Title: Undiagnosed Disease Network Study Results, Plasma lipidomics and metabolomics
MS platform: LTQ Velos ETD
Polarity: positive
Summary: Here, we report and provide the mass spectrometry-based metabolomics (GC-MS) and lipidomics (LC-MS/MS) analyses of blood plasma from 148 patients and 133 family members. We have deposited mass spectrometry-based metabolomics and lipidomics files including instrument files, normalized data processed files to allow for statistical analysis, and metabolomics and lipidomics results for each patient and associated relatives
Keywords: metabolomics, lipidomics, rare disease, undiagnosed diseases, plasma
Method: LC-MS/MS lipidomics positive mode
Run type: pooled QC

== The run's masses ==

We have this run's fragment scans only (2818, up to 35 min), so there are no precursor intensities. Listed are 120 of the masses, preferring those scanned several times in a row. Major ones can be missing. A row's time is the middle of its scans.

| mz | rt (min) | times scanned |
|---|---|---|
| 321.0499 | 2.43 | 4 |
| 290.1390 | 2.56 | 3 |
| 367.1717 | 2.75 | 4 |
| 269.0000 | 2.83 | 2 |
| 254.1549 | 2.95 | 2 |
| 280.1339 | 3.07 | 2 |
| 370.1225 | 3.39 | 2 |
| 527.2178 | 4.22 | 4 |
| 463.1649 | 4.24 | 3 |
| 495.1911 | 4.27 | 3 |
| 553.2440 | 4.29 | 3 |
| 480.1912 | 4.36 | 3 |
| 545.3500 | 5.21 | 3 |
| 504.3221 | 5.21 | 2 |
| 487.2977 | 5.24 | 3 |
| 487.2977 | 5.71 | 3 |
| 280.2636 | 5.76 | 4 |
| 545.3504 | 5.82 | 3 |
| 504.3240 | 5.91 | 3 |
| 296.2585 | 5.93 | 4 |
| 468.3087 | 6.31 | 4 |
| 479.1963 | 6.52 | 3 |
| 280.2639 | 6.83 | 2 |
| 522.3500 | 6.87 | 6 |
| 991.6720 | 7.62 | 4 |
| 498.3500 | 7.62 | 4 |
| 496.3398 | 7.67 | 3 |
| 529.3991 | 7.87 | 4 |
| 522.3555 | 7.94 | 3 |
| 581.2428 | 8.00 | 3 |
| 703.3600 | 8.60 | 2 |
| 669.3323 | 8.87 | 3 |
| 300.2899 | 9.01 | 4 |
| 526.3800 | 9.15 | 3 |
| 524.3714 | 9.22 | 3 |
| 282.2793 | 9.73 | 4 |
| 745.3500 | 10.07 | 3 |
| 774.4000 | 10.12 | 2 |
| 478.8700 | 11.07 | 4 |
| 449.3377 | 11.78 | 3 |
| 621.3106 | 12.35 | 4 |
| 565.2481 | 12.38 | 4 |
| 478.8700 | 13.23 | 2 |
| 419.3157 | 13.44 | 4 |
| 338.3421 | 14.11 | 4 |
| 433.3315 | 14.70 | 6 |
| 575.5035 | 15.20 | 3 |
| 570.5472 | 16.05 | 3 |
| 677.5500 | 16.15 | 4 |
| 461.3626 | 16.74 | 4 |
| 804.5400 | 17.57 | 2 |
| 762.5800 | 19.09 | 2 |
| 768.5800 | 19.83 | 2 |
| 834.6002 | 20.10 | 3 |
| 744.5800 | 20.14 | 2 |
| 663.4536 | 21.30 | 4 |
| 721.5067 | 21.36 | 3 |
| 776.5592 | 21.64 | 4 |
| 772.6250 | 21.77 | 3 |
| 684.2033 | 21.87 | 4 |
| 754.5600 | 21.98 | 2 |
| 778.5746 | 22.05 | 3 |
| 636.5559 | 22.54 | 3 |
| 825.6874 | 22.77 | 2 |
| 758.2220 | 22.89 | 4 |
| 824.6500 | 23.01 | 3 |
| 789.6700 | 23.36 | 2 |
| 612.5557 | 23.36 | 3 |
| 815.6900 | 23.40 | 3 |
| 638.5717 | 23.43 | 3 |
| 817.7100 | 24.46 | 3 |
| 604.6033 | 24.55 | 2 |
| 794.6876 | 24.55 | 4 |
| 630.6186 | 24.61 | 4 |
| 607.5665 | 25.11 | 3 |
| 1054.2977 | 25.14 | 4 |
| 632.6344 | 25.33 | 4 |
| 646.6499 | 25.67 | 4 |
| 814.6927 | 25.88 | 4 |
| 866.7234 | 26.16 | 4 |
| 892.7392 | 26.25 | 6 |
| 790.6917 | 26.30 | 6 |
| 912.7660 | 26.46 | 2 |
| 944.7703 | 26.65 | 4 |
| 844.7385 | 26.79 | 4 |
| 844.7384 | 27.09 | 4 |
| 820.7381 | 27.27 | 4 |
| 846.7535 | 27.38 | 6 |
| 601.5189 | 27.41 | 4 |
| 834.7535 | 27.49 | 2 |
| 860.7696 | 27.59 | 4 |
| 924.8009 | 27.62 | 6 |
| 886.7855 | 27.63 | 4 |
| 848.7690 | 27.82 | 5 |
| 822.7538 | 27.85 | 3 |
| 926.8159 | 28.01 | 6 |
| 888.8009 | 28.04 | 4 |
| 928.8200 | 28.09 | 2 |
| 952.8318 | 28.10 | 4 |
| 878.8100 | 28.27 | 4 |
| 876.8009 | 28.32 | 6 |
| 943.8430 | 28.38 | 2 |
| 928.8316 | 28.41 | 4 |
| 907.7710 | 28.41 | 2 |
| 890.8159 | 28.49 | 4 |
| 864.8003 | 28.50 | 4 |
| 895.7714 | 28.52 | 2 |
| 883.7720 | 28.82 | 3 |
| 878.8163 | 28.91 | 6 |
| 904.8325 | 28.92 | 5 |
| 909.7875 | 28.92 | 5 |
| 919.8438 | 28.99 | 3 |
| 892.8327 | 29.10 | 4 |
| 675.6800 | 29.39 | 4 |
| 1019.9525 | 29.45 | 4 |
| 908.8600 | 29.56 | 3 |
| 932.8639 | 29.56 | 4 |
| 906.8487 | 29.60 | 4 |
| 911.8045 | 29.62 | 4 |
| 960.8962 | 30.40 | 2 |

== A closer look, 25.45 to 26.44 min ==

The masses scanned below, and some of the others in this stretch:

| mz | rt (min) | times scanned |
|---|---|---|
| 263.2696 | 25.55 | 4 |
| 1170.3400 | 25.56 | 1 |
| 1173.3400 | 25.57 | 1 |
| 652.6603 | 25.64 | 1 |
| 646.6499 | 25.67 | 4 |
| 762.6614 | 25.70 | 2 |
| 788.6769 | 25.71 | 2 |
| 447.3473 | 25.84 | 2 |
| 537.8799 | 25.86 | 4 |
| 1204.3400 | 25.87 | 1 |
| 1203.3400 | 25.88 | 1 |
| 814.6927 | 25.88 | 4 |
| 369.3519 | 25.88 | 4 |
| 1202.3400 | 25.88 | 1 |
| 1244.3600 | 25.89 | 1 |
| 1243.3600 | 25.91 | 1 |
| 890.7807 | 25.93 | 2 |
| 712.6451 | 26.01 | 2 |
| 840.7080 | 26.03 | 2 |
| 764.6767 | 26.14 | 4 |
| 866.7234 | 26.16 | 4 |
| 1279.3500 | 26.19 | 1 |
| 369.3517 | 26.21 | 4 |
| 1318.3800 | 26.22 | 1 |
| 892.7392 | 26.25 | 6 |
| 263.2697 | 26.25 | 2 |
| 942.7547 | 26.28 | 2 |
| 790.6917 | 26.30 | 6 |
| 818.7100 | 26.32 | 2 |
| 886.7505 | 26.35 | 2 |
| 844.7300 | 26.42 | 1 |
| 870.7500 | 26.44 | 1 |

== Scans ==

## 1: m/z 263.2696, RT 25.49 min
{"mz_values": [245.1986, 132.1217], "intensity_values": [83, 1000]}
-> Ion formula probably C14H35N2O2+. A better scan would help confirm this. Some main peaks are unassigned, so the spectrum may be mixed.

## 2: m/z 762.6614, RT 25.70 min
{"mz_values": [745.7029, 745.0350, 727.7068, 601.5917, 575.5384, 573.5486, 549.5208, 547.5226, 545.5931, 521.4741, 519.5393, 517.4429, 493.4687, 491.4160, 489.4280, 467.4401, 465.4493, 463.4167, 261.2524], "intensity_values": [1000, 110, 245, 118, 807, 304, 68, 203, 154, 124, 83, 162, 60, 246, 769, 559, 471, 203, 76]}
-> Ion formula probably C47H88NO6+.

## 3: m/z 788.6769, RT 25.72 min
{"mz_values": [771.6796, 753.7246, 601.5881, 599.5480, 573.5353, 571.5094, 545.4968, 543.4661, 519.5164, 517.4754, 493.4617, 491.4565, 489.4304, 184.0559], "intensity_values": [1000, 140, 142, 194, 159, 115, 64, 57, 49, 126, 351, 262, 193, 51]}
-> Ion formula probably C49H90NO6+.

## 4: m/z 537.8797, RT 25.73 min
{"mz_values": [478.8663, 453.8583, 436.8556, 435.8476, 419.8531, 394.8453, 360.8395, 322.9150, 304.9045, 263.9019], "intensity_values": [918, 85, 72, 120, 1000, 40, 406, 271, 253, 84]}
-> Likely inorganic or metal-containing ion.

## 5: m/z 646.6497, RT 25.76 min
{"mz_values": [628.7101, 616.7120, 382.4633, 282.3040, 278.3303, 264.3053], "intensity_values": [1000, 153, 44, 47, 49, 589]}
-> Composition C43H84NO2+; not identified further. A better scan would help confirm this. Some main peaks are unassigned, so the spectrum may be mixed.

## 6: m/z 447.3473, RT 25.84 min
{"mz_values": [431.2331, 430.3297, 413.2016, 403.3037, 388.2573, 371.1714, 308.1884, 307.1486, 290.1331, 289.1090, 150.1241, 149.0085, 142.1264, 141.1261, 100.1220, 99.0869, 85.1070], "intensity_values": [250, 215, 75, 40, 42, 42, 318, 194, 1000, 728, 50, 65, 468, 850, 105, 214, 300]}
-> Ion formula probably C28H47O4+. A better scan would help confirm this. Some main peaks are unassigned, so the spectrum may be mixed.

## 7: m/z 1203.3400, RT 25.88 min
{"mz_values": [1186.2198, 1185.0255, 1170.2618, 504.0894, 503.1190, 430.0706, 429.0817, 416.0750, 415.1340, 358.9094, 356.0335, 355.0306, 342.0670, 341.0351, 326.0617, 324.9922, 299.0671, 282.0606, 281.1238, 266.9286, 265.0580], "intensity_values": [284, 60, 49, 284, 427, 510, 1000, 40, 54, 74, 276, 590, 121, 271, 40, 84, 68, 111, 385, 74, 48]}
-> Likely siloxane background ion. A better scan would help confirm this.

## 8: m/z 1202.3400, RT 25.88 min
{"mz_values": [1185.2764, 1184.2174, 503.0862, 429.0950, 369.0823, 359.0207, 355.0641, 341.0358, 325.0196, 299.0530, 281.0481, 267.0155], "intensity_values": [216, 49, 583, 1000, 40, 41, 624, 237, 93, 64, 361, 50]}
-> Likely siloxane background ion. A better scan would help confirm this.

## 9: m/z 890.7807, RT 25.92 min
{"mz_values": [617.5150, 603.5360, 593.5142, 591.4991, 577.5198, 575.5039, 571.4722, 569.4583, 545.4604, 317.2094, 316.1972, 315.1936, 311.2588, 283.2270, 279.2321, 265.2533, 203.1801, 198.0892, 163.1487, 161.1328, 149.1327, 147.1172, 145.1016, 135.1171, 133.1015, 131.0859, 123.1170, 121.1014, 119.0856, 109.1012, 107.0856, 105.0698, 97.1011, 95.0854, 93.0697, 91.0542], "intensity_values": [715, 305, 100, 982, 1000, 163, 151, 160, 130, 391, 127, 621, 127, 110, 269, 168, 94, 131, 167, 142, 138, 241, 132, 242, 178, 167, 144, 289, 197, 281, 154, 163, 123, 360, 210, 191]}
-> Ion formula probably C55H104NO7+.

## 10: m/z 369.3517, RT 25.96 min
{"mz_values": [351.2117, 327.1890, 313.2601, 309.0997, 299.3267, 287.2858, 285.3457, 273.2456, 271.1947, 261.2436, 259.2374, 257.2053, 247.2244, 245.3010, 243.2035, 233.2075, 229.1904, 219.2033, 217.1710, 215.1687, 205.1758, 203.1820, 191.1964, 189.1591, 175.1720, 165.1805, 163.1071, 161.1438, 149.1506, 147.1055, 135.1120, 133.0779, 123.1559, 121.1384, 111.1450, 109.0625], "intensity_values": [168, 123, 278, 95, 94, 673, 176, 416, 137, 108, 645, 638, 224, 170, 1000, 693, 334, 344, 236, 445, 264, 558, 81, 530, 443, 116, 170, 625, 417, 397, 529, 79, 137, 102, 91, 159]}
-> Ion formula probably C27H45+. A better scan would help confirm this. Some main peaks are unassigned, so the spectrum may be mixed.

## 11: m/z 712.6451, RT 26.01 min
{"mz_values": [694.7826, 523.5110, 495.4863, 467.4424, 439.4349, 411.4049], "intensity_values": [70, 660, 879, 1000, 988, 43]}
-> Composition C43H86NO6+; not identified further. A better scan would help confirm this.

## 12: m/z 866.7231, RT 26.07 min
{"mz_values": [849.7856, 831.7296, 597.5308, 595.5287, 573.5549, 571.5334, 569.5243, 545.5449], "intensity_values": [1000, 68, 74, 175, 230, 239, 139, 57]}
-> Ion formula probably C55H96NO6+. Some main peaks are unassigned, so the spectrum may be mixed.

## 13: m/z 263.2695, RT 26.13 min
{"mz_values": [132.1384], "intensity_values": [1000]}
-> Ion formula probably C14H35N2O2+.

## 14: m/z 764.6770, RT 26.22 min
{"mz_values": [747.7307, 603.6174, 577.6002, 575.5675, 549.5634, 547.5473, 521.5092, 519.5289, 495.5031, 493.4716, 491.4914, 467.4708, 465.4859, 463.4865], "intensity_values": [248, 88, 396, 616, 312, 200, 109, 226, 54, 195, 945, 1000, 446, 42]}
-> Composition C47H90NO6+; not identified further. A better scan would help confirm this.

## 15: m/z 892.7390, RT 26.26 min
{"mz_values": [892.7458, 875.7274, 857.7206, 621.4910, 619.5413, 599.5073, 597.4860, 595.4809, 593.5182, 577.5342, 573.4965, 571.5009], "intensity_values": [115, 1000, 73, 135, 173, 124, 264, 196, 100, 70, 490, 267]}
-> Composition C57H98NO6+; not identified further.

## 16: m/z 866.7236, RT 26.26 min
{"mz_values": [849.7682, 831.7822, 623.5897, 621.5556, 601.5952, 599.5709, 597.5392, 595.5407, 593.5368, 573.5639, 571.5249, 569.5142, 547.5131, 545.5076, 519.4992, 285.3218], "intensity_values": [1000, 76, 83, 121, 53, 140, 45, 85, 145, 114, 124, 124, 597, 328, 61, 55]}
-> Composition C55H96NO6+; not identified further. A better scan would help confirm this.

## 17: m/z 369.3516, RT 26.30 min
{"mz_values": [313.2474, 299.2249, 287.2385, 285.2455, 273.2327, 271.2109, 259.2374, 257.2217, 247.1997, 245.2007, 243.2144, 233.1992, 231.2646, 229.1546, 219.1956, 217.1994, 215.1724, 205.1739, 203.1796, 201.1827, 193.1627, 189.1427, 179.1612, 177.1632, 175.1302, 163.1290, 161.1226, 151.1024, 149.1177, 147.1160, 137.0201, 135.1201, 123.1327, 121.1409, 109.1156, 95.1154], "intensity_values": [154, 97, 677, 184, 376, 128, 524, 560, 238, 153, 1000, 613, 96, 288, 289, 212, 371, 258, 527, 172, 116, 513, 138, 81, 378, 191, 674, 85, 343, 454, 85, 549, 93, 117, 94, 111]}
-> Composition C27H45+; not identified further. A better scan would help confirm this. Some main peaks are unassigned, so the spectrum may be mixed.

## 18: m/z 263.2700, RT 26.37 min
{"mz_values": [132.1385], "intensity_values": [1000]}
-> Ion formula probably C14H35N2O2+.

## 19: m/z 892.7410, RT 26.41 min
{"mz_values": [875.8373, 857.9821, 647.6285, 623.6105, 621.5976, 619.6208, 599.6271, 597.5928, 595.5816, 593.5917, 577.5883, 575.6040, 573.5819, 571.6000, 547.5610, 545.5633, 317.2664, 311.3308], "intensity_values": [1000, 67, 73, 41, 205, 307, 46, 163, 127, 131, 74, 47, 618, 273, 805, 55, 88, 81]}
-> Composition C57H98NO6+; not identified further. A better scan would help confirm this.

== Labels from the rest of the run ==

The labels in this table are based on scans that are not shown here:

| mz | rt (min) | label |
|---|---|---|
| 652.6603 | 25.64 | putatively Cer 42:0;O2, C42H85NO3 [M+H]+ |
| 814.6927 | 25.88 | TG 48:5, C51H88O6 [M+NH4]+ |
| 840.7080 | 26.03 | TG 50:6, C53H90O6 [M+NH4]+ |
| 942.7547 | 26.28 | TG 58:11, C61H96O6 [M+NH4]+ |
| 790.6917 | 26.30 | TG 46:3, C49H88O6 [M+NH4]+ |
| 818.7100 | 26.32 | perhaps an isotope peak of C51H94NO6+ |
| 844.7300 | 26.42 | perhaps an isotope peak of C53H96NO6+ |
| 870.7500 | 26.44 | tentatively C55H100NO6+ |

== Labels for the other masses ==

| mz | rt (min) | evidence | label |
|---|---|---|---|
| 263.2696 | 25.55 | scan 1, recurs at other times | tentatively C14H35N2O2+ (the spectrum may be mixed) (perhaps background, or a peak's tail) |
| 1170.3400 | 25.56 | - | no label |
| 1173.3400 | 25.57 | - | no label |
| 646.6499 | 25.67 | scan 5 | probably C43H84NO2+ (the spectrum may be mixed) |
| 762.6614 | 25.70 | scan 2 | tentatively C47H88NO6+ |
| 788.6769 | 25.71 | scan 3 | tentatively C49H90NO6+ |
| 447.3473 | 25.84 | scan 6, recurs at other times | tentatively C28H47O4+ (the spectrum may be mixed) (perhaps background, or a peak's tail) |
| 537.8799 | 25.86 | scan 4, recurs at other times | probably an inorganic or metal-containing ion (perhaps background, or a peak's tail) |
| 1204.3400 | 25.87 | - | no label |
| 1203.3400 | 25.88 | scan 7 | probably a siloxane background ion |
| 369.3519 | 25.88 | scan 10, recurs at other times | tentatively C27H45+ (the spectrum may be mixed) (perhaps background, or a peak's tail) |
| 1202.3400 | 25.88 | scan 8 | probably a siloxane background ion |
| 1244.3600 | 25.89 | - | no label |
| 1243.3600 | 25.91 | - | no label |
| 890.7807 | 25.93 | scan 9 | tentatively C55H104NO7+ |
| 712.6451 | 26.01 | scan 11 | probably C43H86NO6+ |
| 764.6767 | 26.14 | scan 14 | probably C47H90NO6+ |
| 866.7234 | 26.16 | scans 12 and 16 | tentatively C55H96NO6+ (the spectrum may be mixed) |
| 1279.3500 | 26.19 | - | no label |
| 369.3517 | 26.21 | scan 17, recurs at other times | probably C27H45+ (the spectrum may be mixed) (perhaps background, or a peak's tail) |
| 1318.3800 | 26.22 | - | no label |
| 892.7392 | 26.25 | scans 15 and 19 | probably C57H98NO6+ |
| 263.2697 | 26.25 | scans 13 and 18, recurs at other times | tentatively C14H35N2O2+ (perhaps background, or a peak's tail) |
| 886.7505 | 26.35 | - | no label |